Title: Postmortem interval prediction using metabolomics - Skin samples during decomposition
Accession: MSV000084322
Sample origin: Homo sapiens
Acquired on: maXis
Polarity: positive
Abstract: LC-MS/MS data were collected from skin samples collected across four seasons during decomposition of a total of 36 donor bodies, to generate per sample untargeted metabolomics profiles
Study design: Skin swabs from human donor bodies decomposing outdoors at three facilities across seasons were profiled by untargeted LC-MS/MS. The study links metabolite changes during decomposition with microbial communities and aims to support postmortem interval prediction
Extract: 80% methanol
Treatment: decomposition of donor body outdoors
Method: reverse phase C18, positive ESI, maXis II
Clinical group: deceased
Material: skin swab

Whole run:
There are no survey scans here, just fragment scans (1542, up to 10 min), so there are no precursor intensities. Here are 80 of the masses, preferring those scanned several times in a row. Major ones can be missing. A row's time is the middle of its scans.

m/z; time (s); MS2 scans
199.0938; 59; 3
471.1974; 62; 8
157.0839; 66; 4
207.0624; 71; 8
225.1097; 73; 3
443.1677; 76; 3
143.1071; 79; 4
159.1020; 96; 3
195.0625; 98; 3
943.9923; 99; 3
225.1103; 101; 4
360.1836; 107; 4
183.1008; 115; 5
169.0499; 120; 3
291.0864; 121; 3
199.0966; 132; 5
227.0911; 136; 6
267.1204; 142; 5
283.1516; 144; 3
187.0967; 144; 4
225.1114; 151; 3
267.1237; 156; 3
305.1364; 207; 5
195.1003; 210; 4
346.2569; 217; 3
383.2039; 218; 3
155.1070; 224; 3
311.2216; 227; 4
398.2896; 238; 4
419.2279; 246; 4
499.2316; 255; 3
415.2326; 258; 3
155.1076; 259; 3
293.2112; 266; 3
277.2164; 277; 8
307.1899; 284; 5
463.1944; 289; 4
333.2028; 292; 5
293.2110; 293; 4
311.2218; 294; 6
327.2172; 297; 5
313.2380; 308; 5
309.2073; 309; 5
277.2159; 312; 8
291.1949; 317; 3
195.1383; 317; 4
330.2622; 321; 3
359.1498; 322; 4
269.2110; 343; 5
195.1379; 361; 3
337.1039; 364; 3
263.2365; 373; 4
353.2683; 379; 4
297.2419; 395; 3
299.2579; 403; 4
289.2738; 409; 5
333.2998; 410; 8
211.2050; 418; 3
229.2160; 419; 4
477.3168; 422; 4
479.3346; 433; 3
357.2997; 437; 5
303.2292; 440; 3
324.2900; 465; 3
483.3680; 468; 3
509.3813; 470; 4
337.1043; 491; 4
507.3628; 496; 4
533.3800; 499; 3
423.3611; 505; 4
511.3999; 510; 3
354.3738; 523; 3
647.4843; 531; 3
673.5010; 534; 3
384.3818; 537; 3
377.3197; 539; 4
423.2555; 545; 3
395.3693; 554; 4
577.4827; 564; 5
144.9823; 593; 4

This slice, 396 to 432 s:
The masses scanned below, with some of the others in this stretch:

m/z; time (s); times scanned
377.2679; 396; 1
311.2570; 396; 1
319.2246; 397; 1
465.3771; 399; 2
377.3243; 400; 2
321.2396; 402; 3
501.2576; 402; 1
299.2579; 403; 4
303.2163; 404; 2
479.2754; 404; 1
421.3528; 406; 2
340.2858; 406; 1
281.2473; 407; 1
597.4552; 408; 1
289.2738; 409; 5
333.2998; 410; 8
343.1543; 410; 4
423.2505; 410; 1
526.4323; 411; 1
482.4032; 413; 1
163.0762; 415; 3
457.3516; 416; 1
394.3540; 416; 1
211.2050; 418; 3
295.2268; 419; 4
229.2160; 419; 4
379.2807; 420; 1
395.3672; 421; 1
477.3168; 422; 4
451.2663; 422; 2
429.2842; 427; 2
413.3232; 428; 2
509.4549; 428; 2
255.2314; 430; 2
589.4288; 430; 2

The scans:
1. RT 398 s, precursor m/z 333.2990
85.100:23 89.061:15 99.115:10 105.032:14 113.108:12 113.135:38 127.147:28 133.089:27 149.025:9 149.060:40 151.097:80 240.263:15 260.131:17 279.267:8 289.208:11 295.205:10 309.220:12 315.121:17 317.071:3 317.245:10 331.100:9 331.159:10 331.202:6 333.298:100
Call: Likely formula C19H40O4 ([M+H]+, ion C19H41O4+).

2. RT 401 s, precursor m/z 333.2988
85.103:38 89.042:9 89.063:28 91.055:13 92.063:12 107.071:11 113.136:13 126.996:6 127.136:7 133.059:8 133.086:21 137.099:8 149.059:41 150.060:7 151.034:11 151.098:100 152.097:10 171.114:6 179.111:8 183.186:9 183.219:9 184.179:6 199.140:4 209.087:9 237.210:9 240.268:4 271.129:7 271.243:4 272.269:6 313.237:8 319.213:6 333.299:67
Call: Likely formula C19H40O4 ([M+H]+, ion C19H41O4+). Estimated probability 0.82. Likely class: Organooxygen compounds.
Chance of each structure for C19H40O4 [M+H]+: 2-[2-(2-tridecoxyethoxy)ethoxy]ethanol, CCCCCCCCCCCCCOCCOCCOCCO (38%) | 2-[2-(2-tridecan-5-yloxyethoxy)ethoxy]ethanol, CCCCCCCCC(CCCC)OCCOCCOCCO (4%) | 2-[2-(2-tridecan-6-yloxyethoxy)ethoxy]ethanol, CCCCCCCC(CCCCC)OCCOCCOCCO (4%) | 2-[2-[2-(2-pentyloctoxy)ethoxy]ethoxy]ethanol, CCCCCCC(CCCCC)COCCOCCOCCO (3%) | 1-[2-[2-(2-hexoxyethoxy)ethoxy]ethoxy]heptane, CCCCCCCOCCOCCOCCOCCCCCC (3%) | other (48%)
Assigned peaks: 91.055 = C7H7+ | 107.071 = C4H11O3+ | 151.098 = C6H15O4+ (loss of C13H26) | 333.299 = C19H41O4+ precursor

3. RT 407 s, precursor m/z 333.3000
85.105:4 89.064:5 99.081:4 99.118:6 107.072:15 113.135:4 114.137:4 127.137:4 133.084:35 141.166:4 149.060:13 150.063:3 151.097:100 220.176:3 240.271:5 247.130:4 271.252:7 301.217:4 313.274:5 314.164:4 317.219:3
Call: Likely formula C19H40O4 ([M+H]+, ion C19H41O4+). A better scan would help confirm this. Estimated probability 0.87.
Chance of each structure for C19H40O4 [M+H]+: 2-[2-(2-tridecoxyethoxy)ethoxy]ethanol, CCCCCCCCCCCCCOCCOCCOCCO (35%) | 2-[2-[2-(2-pentyloctoxy)ethoxy]ethoxy]ethanol, CCCCCCC(CCCCC)COCCOCCOCCO (4%) | other (61%)
Assigned peaks: 99.081 = C6H11O+ | 99.118 = C7H15+ | 151.097 = C6H15O4+ (loss of C13H26)

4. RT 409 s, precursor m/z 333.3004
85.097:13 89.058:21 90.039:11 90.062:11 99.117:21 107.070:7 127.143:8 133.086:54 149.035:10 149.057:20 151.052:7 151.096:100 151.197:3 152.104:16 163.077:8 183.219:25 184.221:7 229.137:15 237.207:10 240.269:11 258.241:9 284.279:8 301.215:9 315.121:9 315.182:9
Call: Likely formula C19H40O4 ([M+H]+, ion C19H41O4+). A better scan would help confirm this. Estimated probability 0.87.
Chance of each structure for C19H40O4 [M+H]+: 2-[2-(2-tridecoxyethoxy)ethoxy]ethanol, CCCCCCCCCCCCCOCCOCCOCCO (35%) | 2-[2-[2-(2-pentyloctoxy)ethoxy]ethoxy]ethanol, CCCCCCC(CCCCC)COCCOCCOCCO (4%) | other (61%)
Assigned peaks: 99.117 = C7H15+ | 107.070 = C4H11O3+ | 151.096 = C6H15O4+ (loss of C13H26)

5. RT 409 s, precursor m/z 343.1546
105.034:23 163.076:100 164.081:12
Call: Tentatively Di(propylene glycol) dibenzoate, CC(COCC(C)OC(=O)c1ccccc1)OC(=O)c1ccccc1 (C20H22O5, [M+H]+). Estimated probability 0.60.
Chance of each structure for C20H22O5 [M+H]+: Di(propylene glycol) dibenzoate, CC(COCC(C)OC(=O)c1ccccc1)OC(=O)c1ccccc1 (60%) | 2-(2-benzoyloxypropoxy)propyl benzoate, CC(COC(=O)c1ccccc1)OCC(C)OC(=O)c1ccccc1 (11%) | 3-(3-benzoyloxypropoxy)propyl benzoate, O=C(OCCCOCCCOC(=O)c1ccccc1)c1ccccc1 (10%) | 2-(1-benzoyloxypropan-2-yloxy)propyl benzoate, CC(COC(=O)c1ccccc1)OC(C)COC(=O)c1ccccc1 (9%) | other (10%)
Assigned peaks: 105.034 = C7H5O+ | 163.076 = C10H11O2+ (loss of C10H12O3)

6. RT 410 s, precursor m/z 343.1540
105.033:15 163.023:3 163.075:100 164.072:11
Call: Tentatively Di(propylene glycol) dibenzoate, CC(COCC(C)OC(=O)c1ccccc1)OC(=O)c1ccccc1 (C20H22O5, [M+H]+). Estimated probability 0.57. Likely class: Benzene and substituted derivatives. A better scan would help confirm this.
Chance of each structure for C20H22O5 [M+H]+: Di(propylene glycol) dibenzoate, CC(COCC(C)OC(=O)c1ccccc1)OC(=O)c1ccccc1 (57%) | 2-(2-benzoyloxypropoxy)propyl benzoate, CC(COC(=O)c1ccccc1)OCC(C)OC(=O)c1ccccc1 (10%) | 3-(3-benzoyloxypropoxy)propyl benzoate, O=C(OCCCOCCCOC(=O)c1ccccc1)c1ccccc1 (9%) | 2-(1-benzoyloxypropan-2-yloxy)propyl benzoate, CC(COC(=O)c1ccccc1)OC(C)COC(=O)c1ccccc1 (8%) | other (16%)
Assigned peaks: 105.033 = C7H5O+ | 163.075 = C10H11O2+ (loss of C10H12O3)

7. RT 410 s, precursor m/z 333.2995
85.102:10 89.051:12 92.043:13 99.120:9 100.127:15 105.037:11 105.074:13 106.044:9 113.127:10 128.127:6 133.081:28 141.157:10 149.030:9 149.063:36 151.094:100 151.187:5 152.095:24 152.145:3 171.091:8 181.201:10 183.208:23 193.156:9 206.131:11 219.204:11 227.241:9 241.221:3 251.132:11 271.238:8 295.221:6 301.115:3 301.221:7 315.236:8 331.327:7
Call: Ion formula probably C19H41O4+. A better scan would help confirm this. Much of the strong signal is not assigned to this ion.

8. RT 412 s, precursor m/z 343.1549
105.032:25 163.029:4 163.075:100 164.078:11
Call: Likely Di(propylene glycol) dibenzoate, CC(COCC(C)OC(=O)c1ccccc1)OC(=O)c1ccccc1 or a close isomer (C20H22O5, [M+H]+). Estimated probability 0.79. Likely class: Benzene and substituted derivatives. A better scan would help confirm this.
Chance of each structure for C20H22O5 [M+H]+: Di(propylene glycol) dibenzoate, CC(COCC(C)OC(=O)c1ccccc1)OC(=O)c1ccccc1 (39%) | 2-(2-benzoyloxypropoxy)propyl benzoate, CC(COC(=O)c1ccccc1)OCC(C)OC(=O)c1ccccc1 (9%) | 3-(3-benzoyloxypropoxy)propyl benzoate, O=C(OCCCOCCCOC(=O)c1ccccc1)c1ccccc1 (8%) | 2-(1-benzoyloxypropan-2-yloxy)propyl benzoate, CC(COC(=O)c1ccccc1)OC(C)COC(=O)c1ccccc1 (7%) | other (37%)
Assigned peaks: 105.032 = C7H5O+ | 163.075 = C10H11O2+ (loss of C10H12O3)

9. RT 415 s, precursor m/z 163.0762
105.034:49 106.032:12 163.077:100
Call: Ion formula C10H11O2+; adduct and structure open. Estimated probability 1.00.
Chance of each structure: Allyl benzoate, C=CCOC(=O)c1ccccc1 as [M+H]+ (38%) | Benzoylacetone, CC(=O)CC(=O)c1ccccc1 as [M+H]+ (11%) | 3-hydroxypropyl benzoate, O=C(OCCCO)c1ccccc1 as [M+H-H2O]+ (6%) | other (45%)
Assigned peaks: 105.034 = C7H5O+ (loss of C3H6O) | 163.077 = C10H11O2+ precursor

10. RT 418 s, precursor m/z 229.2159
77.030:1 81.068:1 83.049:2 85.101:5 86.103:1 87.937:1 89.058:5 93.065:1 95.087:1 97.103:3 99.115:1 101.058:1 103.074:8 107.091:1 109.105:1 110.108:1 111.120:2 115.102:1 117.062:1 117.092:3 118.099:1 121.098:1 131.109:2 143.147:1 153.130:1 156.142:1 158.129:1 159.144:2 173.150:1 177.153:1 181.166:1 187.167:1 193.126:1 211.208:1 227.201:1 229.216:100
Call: Ion formula C14H29O2+; adduct and structure open. Estimated probability 1.00.
Assigned peaks: 81.068 = C6H9+ | 83.049 = C5H7O+ | 85.101 = C6H13+ (loss of C8H16O2) | 95.087 = C7H11+ | 97.103 = C7H13+ (loss of C7H16O2) | 103.074 = C5H11O2+ (loss of C9H18) | 117.092 = C6H13O2+ (loss of C8H16) | 187.167 = C11H23O2+ (loss of C3H6) | 229.216 = C14H29O2+ precursor

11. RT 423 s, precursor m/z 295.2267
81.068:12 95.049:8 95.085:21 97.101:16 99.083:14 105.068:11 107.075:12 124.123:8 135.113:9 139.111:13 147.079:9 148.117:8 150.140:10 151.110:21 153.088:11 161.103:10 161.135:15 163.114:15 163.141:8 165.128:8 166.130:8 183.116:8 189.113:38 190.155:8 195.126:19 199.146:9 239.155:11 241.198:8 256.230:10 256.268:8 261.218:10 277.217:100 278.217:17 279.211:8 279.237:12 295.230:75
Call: Ion formula C18H31O3+; adduct and structure open. Estimated probability 0.91.
Assigned peaks: 95.049 = C6H7O+ | 95.085 = C7H11+ | 97.101 = C7H13+ (loss of C11H18O3) | 139.111 = C9H15O+ (loss of C9H16O2) | 147.079 = C10H11O+ | 151.110 = C10H15O+ (loss of C8H16O2) | 163.114 = C11H15O+ (loss of C7H16O2) | 165.128 = C11H17O+ (loss of C7H14O2) | 277.217 = C18H29O2+ (loss of H2O) | 295.230 = C18H31O3+ precursor

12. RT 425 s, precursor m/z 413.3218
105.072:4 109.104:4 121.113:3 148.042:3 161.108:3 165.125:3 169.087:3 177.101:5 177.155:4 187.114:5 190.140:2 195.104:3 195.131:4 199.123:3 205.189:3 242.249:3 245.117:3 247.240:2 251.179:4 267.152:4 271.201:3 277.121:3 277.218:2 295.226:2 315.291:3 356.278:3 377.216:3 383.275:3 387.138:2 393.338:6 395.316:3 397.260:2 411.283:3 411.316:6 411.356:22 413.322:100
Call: Ion formula probably C24H45O5+. A better scan would help confirm this.

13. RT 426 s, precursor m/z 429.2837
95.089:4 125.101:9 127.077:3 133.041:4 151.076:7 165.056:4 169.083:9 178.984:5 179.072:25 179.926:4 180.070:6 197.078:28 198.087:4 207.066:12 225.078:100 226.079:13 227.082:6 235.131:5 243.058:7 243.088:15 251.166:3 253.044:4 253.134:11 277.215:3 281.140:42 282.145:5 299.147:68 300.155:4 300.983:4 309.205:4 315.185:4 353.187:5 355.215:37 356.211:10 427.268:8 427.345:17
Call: Likely formula C23H40O7 ([M+H]+, ion C23H41O7+). A better scan would help confirm this. Estimated probability 0.89.
Assigned peaks: 151.076 = C9H11O2+ | 165.056 = C9H9O3+ | 207.066 = C11H11O4+ | 225.078 = C11H13O5+ | 235.131 = C14H19O3+ | 243.088 = C11H15O6+ (loss of C12H26O) | 299.147 = C15H23O6+ (loss of C8H18O) | 355.215 = C19H31O6+ (loss of C4H10O)

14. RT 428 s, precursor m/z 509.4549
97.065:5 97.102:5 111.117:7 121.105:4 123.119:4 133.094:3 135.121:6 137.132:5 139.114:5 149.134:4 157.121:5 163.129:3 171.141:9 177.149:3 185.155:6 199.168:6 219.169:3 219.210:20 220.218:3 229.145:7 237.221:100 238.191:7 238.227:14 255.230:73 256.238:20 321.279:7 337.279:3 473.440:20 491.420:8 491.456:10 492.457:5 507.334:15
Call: Ion formula C32H61O4+; adduct and structure open. Estimated probability 1.00.
Assigned peaks: 97.065 = C6H9O+ | 97.102 = C7H13+ | 111.117 = C8H15+ | 137.132 = C10H17+ | 157.121 = C9H17O2+ | 185.155 = C11H21O2+ | 199.168 = C12H23O2+ | 219.210 = C16H27+ | 229.145 = C12H21O4+ | 237.221 = C16H29O+ | 255.230 = C16H31O2+ | 321.279 = C21H37O2+ (loss of C11H24O2) | 473.440 = C32H57O2+ (loss of 2 H2O)

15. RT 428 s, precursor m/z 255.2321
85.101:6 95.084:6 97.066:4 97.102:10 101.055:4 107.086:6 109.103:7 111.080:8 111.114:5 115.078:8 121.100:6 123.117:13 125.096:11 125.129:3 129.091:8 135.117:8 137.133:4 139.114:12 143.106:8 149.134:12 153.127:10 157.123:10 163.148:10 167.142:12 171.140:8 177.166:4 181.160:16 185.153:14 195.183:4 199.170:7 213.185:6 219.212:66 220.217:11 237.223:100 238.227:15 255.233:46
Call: Ion formula C16H31O2+; adduct and structure open. Estimated probability 1.00.
Assigned peaks: 85.101 = C6H13+ (loss of C10H18O2) | 97.066 = C6H9O+ (loss of C10H22O) | 97.102 = C7H13+ (loss of C9H18O2) | 107.086 = C8H11+ | 111.080 = C7H11O+ (loss of C9H20O) | 121.100 = C9H13+ | 123.117 = C9H15+ (loss of C7H16O2) | 125.096 = C8H13O+ (loss of C8H18O) | 129.091 = C7H13O2+ (loss of C9H18) | 135.117 = C10H15+ | 137.133 = C10H17+ (loss of C6H14O2) | 143.106 = C8H15O2+ (loss of C8H16) | 153.127 = C10H17O+ (loss of C6H14O) | 157.123 = C9H17O2+ (loss of C7H14) | 167.142 = C11H19O+ (loss of C5H12O) | 171.140 = C10H19O2+ (loss of C6H12) | 181.160 = C12H21O+ (loss of C4H10O) | 185.153 = C11H21O2+ (loss of C5H10) | 199.170 = C12H23O2+ (loss of C4H8) | 213.185 = C13H25O2+ (loss of C3H6) | 219.212 = C16H27+ (loss of 2 H2O) | 237.223 = C16H29O+ (loss of H2O) | 255.233 = C16H31O2+ precursor

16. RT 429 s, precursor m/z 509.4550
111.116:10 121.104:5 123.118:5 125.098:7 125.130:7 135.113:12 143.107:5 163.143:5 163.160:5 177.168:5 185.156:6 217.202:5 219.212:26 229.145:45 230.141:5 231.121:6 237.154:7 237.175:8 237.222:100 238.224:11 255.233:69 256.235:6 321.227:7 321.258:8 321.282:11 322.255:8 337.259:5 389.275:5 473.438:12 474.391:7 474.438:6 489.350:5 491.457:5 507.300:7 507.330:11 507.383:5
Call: Ion formula C32H61O4+; adduct and structure open. Estimated probability 0.93. Likely class: Fatty Acyls.
Assigned peaks: 111.116 = C8H15+ | 123.118 = C9H15+ | 143.107 = C8H15O2+ | 185.156 = C11H21O2+ | 219.212 = C16H27+ | 229.145 = C12H21O4+ | 237.222 = C16H29O+ | 255.233 = C16H31O2+ | 321.282 = C21H37O2+ (loss of C11H24O2) | 473.438 = C32H57O2+ (loss of 2 H2O)

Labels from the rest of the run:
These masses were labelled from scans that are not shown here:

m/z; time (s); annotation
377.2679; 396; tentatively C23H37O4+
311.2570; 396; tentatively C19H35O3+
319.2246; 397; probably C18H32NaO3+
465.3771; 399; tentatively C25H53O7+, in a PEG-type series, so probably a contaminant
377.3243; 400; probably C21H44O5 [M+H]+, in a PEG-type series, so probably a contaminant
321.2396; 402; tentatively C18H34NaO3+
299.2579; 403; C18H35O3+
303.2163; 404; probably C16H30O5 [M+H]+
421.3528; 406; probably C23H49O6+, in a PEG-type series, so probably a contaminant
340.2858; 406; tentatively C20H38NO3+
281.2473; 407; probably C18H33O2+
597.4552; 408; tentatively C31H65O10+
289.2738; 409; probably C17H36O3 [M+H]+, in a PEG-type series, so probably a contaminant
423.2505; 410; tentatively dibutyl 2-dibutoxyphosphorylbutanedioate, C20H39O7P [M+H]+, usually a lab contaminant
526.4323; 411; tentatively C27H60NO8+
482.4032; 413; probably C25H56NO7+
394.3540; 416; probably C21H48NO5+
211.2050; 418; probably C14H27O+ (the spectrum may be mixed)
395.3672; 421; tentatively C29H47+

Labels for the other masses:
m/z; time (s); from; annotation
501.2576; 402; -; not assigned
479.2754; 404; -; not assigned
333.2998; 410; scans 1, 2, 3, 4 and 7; probably C19H40O4 [M+H]+, in a PEG-type series, so probably a contaminant
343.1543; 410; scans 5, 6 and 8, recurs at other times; likely Di(propylene glycol) dibenzoate or an isomer, C20H22O5 [M+H]+, usually a lab contaminant (perhaps background, or a peak's tail)
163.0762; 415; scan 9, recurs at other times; C10H11O2+ (perhaps background, or a peak's tail)
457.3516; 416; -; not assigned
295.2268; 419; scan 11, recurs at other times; C18H31O3+ (perhaps background, or a peak's tail)
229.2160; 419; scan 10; C14H29O2+
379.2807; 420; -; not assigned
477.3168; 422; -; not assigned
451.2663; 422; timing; probably [M+Na]+ of the molecule that gives 429.2842 (C23H40O7)
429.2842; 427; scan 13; probably C23H40O7 [M+H]+
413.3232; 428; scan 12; tentatively C24H45O5+
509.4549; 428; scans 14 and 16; C32H61O4+
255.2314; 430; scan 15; C16H31O2+
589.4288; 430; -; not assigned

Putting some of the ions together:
- At 427 s, 2 masses probably come from one molecule, C23H40O7: 429.2842 [M+H]+ and 451.2663 [M+Na]+.